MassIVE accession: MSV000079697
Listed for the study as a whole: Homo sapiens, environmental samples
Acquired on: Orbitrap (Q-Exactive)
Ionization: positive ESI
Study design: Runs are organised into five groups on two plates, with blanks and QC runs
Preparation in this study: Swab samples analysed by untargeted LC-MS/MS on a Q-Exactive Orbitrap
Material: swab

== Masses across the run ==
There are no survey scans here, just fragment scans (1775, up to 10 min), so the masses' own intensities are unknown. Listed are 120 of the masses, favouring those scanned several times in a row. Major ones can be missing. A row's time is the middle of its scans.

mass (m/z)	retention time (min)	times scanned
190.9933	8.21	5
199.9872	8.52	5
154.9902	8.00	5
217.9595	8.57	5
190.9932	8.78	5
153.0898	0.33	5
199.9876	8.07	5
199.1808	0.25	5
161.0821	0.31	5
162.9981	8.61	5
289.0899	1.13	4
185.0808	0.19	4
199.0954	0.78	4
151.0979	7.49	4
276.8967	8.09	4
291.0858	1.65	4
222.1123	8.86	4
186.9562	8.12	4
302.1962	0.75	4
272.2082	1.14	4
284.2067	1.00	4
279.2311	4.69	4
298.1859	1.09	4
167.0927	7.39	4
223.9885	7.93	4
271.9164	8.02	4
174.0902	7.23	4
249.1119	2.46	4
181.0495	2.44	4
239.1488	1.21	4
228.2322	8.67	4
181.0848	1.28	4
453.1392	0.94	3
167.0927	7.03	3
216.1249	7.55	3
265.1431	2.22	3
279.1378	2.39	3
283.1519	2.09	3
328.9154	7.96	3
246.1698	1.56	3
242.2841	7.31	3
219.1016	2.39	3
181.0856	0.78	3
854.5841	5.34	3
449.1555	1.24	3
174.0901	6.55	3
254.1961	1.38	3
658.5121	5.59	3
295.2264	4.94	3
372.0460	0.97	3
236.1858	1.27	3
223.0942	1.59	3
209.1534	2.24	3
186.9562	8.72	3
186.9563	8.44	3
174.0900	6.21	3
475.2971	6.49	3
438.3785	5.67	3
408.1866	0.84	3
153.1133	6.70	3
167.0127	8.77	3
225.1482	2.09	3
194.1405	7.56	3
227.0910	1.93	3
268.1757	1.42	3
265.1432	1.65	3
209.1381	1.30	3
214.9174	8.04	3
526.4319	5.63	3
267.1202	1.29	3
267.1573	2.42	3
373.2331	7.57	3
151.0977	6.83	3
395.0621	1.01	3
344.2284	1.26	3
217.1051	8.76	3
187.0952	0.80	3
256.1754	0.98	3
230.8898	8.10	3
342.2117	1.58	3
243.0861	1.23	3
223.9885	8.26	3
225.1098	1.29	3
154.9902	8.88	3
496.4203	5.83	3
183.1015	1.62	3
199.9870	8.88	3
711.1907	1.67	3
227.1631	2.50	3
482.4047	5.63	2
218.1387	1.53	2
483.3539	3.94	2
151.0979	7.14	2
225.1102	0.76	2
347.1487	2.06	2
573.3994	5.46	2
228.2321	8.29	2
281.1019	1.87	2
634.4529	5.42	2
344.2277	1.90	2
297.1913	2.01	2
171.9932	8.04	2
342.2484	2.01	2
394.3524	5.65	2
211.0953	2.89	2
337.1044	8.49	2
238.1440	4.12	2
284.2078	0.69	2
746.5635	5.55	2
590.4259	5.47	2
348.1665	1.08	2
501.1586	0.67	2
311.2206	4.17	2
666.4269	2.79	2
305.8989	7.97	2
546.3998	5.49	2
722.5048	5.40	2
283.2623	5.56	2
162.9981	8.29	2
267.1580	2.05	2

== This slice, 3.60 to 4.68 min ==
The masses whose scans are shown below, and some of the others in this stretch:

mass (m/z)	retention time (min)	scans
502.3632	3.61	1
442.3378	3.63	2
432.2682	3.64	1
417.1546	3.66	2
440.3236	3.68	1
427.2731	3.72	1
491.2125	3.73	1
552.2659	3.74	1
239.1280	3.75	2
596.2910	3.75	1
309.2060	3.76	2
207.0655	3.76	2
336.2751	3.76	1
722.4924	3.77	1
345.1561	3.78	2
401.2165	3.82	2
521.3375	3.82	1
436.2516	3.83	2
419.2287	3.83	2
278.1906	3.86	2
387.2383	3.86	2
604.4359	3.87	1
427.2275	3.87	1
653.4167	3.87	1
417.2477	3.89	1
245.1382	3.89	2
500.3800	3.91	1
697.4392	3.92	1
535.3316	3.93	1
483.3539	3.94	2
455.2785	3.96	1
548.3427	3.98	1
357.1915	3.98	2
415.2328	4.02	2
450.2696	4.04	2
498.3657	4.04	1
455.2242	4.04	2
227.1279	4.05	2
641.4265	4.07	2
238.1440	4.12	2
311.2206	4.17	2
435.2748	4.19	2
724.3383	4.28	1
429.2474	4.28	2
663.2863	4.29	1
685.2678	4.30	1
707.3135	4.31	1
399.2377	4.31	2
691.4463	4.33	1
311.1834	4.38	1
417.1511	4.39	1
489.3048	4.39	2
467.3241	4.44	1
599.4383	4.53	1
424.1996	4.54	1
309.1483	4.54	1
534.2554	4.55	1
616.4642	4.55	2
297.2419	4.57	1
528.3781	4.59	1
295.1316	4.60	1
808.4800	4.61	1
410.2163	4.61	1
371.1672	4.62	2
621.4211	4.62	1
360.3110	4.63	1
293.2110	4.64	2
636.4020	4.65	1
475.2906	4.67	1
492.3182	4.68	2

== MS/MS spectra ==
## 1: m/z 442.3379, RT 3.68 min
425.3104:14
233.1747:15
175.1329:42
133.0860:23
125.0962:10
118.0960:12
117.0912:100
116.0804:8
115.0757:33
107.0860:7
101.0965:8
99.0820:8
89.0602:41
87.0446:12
Tentative composition C21H48NO8+.
Annotated peaks:
m/z 425.3104 C21H45O8+
m/z 233.1747 C12H25O4+
m/z 175.1329 C9H19O3+
m/z 125.0962 C8H13O+
m/z 117.0912 C6H13O2+
m/z 115.0757 C6H11O2+
m/z 107.0860 C8H11+
m/z 101.0965 C6H13O+
m/z 89.0602 C4H9O2+
m/z 87.0446 C4H7O2+

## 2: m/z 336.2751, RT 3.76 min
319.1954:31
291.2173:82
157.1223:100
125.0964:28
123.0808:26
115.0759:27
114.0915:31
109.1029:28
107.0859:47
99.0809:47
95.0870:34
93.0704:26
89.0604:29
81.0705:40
Mass differences fit C2H7N to 291.2173. By mass alone: 125.0964 C8H13O+, 123.0808 C8H11O+, 115.0759 C6H11O2+, 114.0915 C6H12NO+, 107.0859 C8H11+, 99.0809 C6H11O+, 93.0704 C7H9+, 89.0604 C4H9O2+, 81.0705 C6H9+. Tentative formulas, best first: C17H38NO5+, score 0.38. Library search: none.

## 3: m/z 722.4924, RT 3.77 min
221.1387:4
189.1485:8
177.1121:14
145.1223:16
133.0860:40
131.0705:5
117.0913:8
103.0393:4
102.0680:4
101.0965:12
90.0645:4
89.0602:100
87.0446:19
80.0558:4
By mass alone: 117.0913 C6H13O2+, 101.0965 C6H13O+, 89.0602 C4H9O2+, 87.0446 C4H7O2+. Formula: undetermined. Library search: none.

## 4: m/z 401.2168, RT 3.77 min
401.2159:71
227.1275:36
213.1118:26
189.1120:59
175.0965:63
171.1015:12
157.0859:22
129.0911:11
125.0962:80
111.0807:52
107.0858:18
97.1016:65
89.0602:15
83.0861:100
Tentative composition C20H33O8+.
Annotated peaks:
m/z 401.2159 precursor
m/z 227.1275 C12H19O4+
m/z 213.1118 C11H17O4+
m/z 189.1120 C9H17O4+
m/z 175.0965 C8H15O4+
m/z 171.1015 C9H15O3+
m/z 157.0859 C8H13O3+
m/z 129.0911 C7H13O2+
m/z 125.0962 C8H13O+
m/z 111.0807 C7H11O+
m/z 107.0858 C8H11+
m/z 97.1016 C7H13+
m/z 89.0602 C4H9O2+
m/z 83.0861 C6H11+

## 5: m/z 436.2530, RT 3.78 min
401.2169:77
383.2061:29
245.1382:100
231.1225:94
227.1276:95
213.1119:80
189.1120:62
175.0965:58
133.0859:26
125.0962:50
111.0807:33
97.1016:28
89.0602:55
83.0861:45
Tentative composition C20H38NO9+.
Annotated peaks:
m/z 401.2169 C20H33O8+
m/z 383.2061 C20H31O7+
m/z 245.1382 C12H21O5+
m/z 231.1225 C11H19O5+
m/z 227.1276 C12H19O4+
m/z 213.1119 C11H17O4+
m/z 189.1120 C9H17O4+
m/z 175.0965 C8H15O4+
m/z 125.0962 C8H13O+
m/z 111.0807 C7H11O+
m/z 97.1016 C7H13+
m/z 89.0602 C4H9O2+
m/z 83.0861 C6H11+

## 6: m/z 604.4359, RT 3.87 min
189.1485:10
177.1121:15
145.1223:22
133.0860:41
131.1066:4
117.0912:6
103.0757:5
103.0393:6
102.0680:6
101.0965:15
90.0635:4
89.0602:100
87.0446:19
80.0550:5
By mass alone: 117.0912 C6H13O2+, 103.0393 C4H7O3+, 101.0965 C6H13O+, 89.0602 C4H9O2+, 87.0446 C4H7O2+. Tentative formulas, best first: C32H63NO7P+, score 0.13. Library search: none.

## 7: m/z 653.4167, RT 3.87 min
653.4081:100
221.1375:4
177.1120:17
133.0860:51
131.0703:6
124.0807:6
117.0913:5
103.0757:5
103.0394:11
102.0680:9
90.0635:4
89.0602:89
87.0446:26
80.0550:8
By mass alone: 117.0913 C6H13O2+, 103.0757 C5H11O2+, 103.0394 C4H7O3+, 89.0602 C4H9O2+, 87.0446 C4H7O2+. Formula: undetermined. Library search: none.

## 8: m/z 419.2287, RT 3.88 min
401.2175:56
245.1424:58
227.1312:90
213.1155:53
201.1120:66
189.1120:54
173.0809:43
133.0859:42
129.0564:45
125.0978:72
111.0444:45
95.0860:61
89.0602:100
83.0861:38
Tentative composition C20H35O9+. A better scan would help confirm this.

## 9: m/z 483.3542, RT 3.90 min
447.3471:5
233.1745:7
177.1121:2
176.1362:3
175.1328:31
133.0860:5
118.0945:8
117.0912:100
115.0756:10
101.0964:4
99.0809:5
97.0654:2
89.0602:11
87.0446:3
[M+H]+ of C24H50O9; best candidate, uncertain: PPG (8), CC(O)COC(C)COC(C)COC(C)COC(C)COC(C)COC(C)COC(C)CO. Likely class: Organooxygen compounds.
Ranked candidates for C24H50O9 [M+H]+:
0.62 PPG (8), CC(O)COC(C)COC(C)COC(C)COC(C)COC(C)COC(C)COC(C)CO
0.03 OCCCOCCCOCCCOCCCOCCCOCCCOCCCOCCCO
0.03 CC(O)COC(C)COC(C)COC(C)COCC(C)OCC(C)OCC(C)OCC(C)O
0.32 other
Annotated peaks:
m/z 233.1745 C12H25O4+
m/z 175.1328 C9H19O3+
m/z 117.0912 C6H13O2+
m/z 115.0756 C6H11O2+
m/z 99.0809 C6H11O+
m/z 89.0602 C4H9O2+

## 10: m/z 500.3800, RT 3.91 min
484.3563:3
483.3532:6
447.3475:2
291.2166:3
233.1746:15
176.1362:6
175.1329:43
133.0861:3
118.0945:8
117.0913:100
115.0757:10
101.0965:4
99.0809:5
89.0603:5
Comes out with scan 9, and the two masses fit one molecule, C24H50O9, as [M+H]+ there and [M+NH4]+ here. [M+NH4]+ of C24H50O9, probably PPG (8), CC(O)COC(C)COC(C)COC(C)COC(C)COC(C)COC(C)COC(C)CO. Likely class: Organooxygen compounds.
Ranked candidates for C24H50O9 [M+NH4]+:
0.77 PPG (8), CC(O)COC(C)COC(C)COC(C)COC(C)COC(C)COC(C)COC(C)CO
0.05 OCCCOCCCOCCCOCCCOCCCOCCCOCCCOCCCO
0.04 CC(O)COC(C)COC(C)COC(C)COCC(C)OCC(C)OCC(C)OCC(C)O
0.14 other
Annotated peaks:
m/z 483.3532 C24H51O9+
m/z 233.1746 C12H25O4+
m/z 175.1329 C9H19O3+
m/z 117.0913 C6H13O2+
m/z 115.0757 C6H11O2+
m/z 99.0809 C6H11O+
m/z 89.0603 C4H9O2+ from *COC(C)CO

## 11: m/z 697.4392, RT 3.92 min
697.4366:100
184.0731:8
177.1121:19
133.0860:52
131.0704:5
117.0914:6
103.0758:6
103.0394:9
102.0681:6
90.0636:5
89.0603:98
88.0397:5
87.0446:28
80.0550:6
By mass alone: 131.0704 C6H11O3+, 117.0914 C6H13O2+, 103.0758 C5H11O2+, 103.0394 C4H7O3+, 89.0603 C4H9O2+, 87.0446 C4H7O2+. Formula: undetermined. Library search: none.

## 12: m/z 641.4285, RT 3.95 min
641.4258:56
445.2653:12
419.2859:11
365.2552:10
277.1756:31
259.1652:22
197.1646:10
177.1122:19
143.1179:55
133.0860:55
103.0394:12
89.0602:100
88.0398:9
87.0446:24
By mass alone: 143.1179 C7H15N2O+, 103.0394 C4H7O3+, 89.0602 C4H9O2+, 88.0398 C3H6NO2+, 87.0446 C4H7O2+. Formula: undetermined. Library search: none.

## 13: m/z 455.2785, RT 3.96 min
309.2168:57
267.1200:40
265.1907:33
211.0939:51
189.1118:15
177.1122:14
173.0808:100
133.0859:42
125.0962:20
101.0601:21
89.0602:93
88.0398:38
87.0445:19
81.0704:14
Tentative composition C28H39O5+. This spectrum alone may not be enough to confirm it.
Annotated peaks:
m/z 189.1118 C9H17O4+
m/z 173.0808 C8H13O4+
m/z 125.0962 C8H13O+
m/z 101.0601 C5H9O2+
m/z 87.0445 C4H7O2+
m/z 81.0704 C6H9+

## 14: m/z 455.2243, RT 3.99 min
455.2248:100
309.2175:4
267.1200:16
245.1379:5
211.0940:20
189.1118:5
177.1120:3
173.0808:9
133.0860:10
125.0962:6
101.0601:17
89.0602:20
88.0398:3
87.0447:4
By mass alone: 125.0962 C8H13O+, 101.0601 C5H9O2+, 89.0602 C4H9O2+, 88.0398 C3H6NO2+, 87.0447 C4H7O2+. Formula: undetermined. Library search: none.

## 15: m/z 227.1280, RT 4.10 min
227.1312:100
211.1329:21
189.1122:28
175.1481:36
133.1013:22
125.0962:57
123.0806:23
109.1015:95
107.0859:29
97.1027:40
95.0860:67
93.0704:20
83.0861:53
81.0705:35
Mass differences fit C5H8O4 to 95.0860, C6H10O4 to 81.0705. Tentative formulas, best first: C12H19O4+, score 0.55. Top candidate: [M+H]+ of C12H18O4. If C12H19O4+: assigned product ions: 189.1122 C9H17O4+, 125.0962 C8H13O+, 123.0806 C8H11O+, 109.1015 C8H13+, 107.0859 C8H11+, 95.0860 C7H11+, 93.0704 C7H9+, 83.0861 C6H11+, 81.0705 C6H9+. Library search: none.

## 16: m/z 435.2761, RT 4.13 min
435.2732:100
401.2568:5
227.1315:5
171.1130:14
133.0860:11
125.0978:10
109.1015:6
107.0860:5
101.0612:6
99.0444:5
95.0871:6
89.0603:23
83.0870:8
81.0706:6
Tentative composition C25H39O6+. A better scan would help confirm this.

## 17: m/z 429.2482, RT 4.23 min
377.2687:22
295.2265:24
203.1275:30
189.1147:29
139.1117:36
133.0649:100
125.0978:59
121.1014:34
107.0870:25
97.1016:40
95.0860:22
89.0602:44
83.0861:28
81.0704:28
By mass alone: 121.1014 C9H13+, 97.1016 C7H13+, 95.0860 C7H11+, 89.0602 C4H9O2+, 83.0861 C6H11+, 81.0704 C6H9+. Formula: undetermined. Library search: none.

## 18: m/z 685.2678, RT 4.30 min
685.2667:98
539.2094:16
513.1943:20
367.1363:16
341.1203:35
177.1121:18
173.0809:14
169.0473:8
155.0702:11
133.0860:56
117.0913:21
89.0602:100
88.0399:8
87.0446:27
Ion C30H46NaO16+, likely [M+Na]+ of C30H46O16; structure open. Likely class: Carboxylic acids and derivatives. Another ion of the same compound would help confirm this.
Annotated peaks:
m/z 685.2667 precursor
m/z 539.2094 C24H36NaO12+
m/z 513.1943 C22H34NaO12+
m/z 367.1363 C16H24NaO8+
m/z 341.1203 C14H22NaO8+
m/z 177.1121 C8H17O4+
m/z 173.0809 C8H13O4+
m/z 169.0473 C6H10NaO4+
m/z 155.0702 C8H11O3+
m/z 117.0913 C6H13O2+
m/z 89.0602 C4H9O2+
m/z 87.0446 C4H7O2+

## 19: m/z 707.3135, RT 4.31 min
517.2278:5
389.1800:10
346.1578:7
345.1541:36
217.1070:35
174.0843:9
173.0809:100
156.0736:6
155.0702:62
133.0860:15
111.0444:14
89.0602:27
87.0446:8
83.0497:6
Ion C32H51O17+, likely [M+H]+ of C32H50O17; structure open. Another ion of the same compound would help confirm this.
Annotated peaks:
m/z 517.2278 C24H37O12+
m/z 389.1800 C18H29O9+
m/z 345.1541 C16H25O8+
m/z 217.1070 C10H17O5+
m/z 173.0809 C8H13O4+
m/z 155.0702 C8H11O3+
m/z 111.0444 C6H7O2+
m/z 89.0602 C4H9O2+
m/z 87.0446 C4H7O2+
m/z 83.0497 C5H7O+

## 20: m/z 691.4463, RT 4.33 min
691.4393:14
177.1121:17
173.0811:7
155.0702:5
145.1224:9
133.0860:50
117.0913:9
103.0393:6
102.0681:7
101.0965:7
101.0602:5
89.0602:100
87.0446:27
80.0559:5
Tentative composition C32H67O15+.
Annotated peaks:
m/z 177.1121 C8H17O4+
m/z 173.0811 C8H13O4+
m/z 155.0702 C8H11O3+
m/z 145.1224 C8H17O2+
m/z 117.0913 C6H13O2+
m/z 103.0393 C4H7O3+
m/z 101.0965 C6H13O+
m/z 101.0602 C5H9O2+
m/z 89.0602 C4H9O2+
m/z 87.0446 C4H7O2+

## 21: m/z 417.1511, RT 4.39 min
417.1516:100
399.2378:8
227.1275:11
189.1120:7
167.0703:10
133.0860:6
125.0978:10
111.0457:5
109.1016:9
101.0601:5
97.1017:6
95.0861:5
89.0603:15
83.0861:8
Ion C20H26NaO8+, likely [M+Na]+ of C20H26O8; structure open.
Annotated peaks:
m/z 417.1516 precursor
m/z 227.1275 C12H19O4+
m/z 189.1120 C9H17O4+
m/z 167.0703 C9H11O3+
m/z 109.1016 C8H13+
m/z 101.0601 C5H9O2+
m/z 97.1017 C7H13+
m/z 95.0861 C7H11+
m/z 89.0603 C4H9O2+
m/z 83.0861 C6H11+

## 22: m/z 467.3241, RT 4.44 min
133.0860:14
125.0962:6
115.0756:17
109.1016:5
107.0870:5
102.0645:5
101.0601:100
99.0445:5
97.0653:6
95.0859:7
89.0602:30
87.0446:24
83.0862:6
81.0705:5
By mass alone: 125.0962 C8H13O+, 115.0756 C6H11O2+, 101.0601 C5H9O2+, 97.0653 C6H9O+, 95.0859 C7H11+, 89.0602 C4H9O2+, 87.0446 C4H7O2+, 83.0862 C6H11+, 81.0705 C6H9+. Formula: undetermined. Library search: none.

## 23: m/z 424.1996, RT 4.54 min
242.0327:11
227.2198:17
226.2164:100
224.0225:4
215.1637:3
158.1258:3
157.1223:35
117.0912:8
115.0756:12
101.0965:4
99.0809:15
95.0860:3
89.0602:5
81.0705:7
Ion C18H34NO8S+, likely [M+H]+ of C18H33NO8S; structure open.
Ranked candidates for C18H33NO8S [M+H]+:
0.18 4-[2-(dodecanoylamino)ethoxy]-4-oxo-3-sulfobutanoic acid, CCCCCCCCCCCC(=O)NCCOC(=O)C(CC(=O)O)S(=O)(=O)O
0.10 4-[2-(dodecanoylamino)ethoxy]-4-oxo-2-sulfobutanoic acid, CCCCCCCCCCCC(=O)NCCOC(=O)CC(C(=O)O)S(=O)(=O)O
0.72 other
Annotated peaks:
m/z 242.0327 C6H12NO7S+
m/z 226.2164 C14H28NO+
m/z 157.1223 C9H17O2+
m/z 117.0912 C6H13O2+
m/z 115.0756 C6H11O2+
m/z 101.0965 C6H13O+
m/z 99.0809 C6H11O+
m/z 89.0602 C4H9O2+
m/z 81.0705 C6H9+

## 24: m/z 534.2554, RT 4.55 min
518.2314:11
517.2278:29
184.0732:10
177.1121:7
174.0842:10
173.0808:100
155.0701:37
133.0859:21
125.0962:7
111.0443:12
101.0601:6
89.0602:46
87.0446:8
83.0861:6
Ion C24H40NO12+, likely [M+NH4]+ of C24H36O12; structure open.
Ranked candidates for C24H36O12 [M+NH4]+:
0.22 O=C1CCCCC(=O)OCCOC(=O)CCCCC(=O)OCCOC(=O)CCCCC(=O)OCCO1 (in silico)
0.78 other
Annotated peaks:
m/z 517.2278 C24H37O12+
m/z 177.1121 C8H17O4+
m/z 173.0808 C8H13O4+
m/z 155.0701 C8H11O3+
m/z 125.0962 C8H13O+
m/z 111.0443 C6H7O2+
m/z 101.0601 C5H9O2+
m/z 89.0602 C4H9O2+
m/z 87.0446 C4H7O2+
m/z 83.0861 C6H11+

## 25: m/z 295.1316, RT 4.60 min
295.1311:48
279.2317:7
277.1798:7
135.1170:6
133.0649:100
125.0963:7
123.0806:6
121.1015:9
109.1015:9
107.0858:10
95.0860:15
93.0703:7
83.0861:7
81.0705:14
By mass alone: 135.1170 C10H15+, 125.0963 C8H13O+, 123.0806 C8H11O+, 121.1015 C9H13+, 109.1015 C8H13+, 107.0858 C8H11+, 95.0860 C7H11+, 93.0703 C7H9+, 83.0861 C6H11+, 81.0705 C6H9+. Tentative formulas, best first: C19H19O3+, score 0.24. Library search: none.

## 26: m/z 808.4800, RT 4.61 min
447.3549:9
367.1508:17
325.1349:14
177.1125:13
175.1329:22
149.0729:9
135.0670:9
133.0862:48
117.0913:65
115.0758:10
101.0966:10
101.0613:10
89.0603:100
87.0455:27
By mass alone: 117.0913 C6H13O2+, 115.0758 C6H11O2+, 101.0966 C6H13O+, 89.0603 C4H9O2+. Formula: undetermined. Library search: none.

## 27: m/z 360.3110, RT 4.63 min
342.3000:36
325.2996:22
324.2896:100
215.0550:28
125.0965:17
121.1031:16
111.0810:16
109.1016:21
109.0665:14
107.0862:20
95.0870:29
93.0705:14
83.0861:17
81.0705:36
Tentative composition C20H42NO4+.
Annotated peaks:
m/z 342.3000 C20H40NO3+
m/z 324.2896 C20H38NO2+
m/z 125.0965 C8H13O+
m/z 111.0810 C7H11O+
m/z 109.1016 C8H13+
m/z 107.0862 C8H11+
m/z 93.0705 C7H9+
m/z 83.0861 C6H11+
m/z 81.0705 C6H9+

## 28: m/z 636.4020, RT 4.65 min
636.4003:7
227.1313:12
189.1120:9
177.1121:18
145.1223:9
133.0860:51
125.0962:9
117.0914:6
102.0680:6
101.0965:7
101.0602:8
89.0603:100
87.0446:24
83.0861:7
Tentative formulas, best first: C35H59NO7P+, score 0.61. Top candidate: [M+H]+ of C35H58NO7P. If C35H59NO7P+: fragments: 189.1120 C9H17O4+, 145.1223 C8H17O2+, 125.0962 C8H13O+, 117.0914 C6H13O2+, 101.0965 C6H13O+, 101.0602 C5H9O2+, 87.0446 C4H7O2+, 83.0861 C6H11+. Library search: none.

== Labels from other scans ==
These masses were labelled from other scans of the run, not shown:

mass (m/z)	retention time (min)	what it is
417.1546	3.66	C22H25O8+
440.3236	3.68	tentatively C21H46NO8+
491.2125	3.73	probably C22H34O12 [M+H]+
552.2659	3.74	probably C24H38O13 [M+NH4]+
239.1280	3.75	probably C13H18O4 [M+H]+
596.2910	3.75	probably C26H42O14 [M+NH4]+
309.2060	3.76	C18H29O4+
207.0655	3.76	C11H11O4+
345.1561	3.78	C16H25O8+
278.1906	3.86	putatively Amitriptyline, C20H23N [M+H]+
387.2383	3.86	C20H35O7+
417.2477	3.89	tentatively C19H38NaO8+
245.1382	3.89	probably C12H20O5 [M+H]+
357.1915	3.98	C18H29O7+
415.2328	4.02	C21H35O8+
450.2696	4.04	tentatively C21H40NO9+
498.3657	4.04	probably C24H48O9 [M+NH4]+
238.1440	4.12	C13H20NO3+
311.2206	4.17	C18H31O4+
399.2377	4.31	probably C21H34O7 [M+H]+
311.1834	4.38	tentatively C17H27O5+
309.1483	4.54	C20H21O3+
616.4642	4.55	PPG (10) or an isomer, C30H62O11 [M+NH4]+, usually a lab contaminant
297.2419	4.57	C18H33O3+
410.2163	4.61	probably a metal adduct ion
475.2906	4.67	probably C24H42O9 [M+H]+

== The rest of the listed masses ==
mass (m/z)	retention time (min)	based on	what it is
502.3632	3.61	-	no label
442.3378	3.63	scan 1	tentatively C21H48NO8+
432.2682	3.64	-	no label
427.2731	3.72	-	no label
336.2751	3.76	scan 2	no label
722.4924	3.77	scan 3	no label
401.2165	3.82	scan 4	tentatively C20H33O8+
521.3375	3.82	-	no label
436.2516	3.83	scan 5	tentatively C20H38NO9+
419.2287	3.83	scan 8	tentatively C20H35O9+
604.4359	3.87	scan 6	no label
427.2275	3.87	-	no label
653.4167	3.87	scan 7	no label
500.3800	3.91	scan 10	likely PPG (8), C24H50O9 [M+NH4]+, usually a lab contaminant
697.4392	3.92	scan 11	no label
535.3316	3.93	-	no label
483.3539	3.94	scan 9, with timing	probably [M+H]+ of the molecule that gives 500.3800 (likely PPG (8)), usually a lab contaminant
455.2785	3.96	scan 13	tentatively C28H39O5+
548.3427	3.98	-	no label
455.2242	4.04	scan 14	no label
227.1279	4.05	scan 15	no label
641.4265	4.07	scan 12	no label
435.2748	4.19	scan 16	tentatively C25H39O6+
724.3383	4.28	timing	probably [M+NH4]+ of the molecule that gives 707.3135 (C32H50O17)
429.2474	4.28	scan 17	no label
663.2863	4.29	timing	probably [M+H]+ of the molecule that gives 685.2678 (C30H46O16)
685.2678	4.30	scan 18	probably C30H46O16 [M+Na]+
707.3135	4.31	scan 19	probably C32H50O17 [M+H]+
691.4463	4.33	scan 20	tentatively C32H67O15+
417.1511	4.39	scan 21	probably C20H26O8 [M+Na]+
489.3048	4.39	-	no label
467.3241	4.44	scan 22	no label
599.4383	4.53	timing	probably [M+H]+ of the molecule that gives 616.4642 (PPG (10) or an isomer), usually a lab contaminant
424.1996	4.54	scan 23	probably C18H33NO8S [M+H]+
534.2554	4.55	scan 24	probably C24H36O12 [M+NH4]+
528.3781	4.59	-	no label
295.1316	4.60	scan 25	no label
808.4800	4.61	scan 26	no label
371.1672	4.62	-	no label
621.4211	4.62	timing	probably [M+Na]+ of the molecule that gives 616.4642 (PPG (10) or an isomer), usually a lab contaminant
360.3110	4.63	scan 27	tentatively C20H42NO4+
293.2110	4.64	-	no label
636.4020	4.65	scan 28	no label
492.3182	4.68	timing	probably [M+NH4]+ of the molecule that gives 475.2906 (C24H42O9)

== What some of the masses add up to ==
- At 3.91 min, 2 masses probably come from one molecule, likely PPG (8) (C24H50O9), usually a lab contaminant: 500.3800 [M+NH4]+ and 483.3539 [M+H]+.
- At 4.30 min, 2 masses probably come from one molecule, C30H46O16: 685.2678 [M+Na]+ and 663.2863 [M+H]+.
- At 4.31 min, 2 masses probably come from one molecule, C32H50O17: 707.3135 [M+H]+ and 724.3383 [M+NH4]+.
- At 4.55 min, 3 masses probably come from one molecule, PPG (10) or an isomer (C30H62O11), usually a lab contaminant: 616.4642 [M+NH4]+, 599.4383 [M+H]+ and 621.4211 [M+Na]+.
- At 4.67 min, 2 masses probably come from one molecule, C24H42O9: 475.2906 [M+H]+ and 492.3182 [M+NH4]+.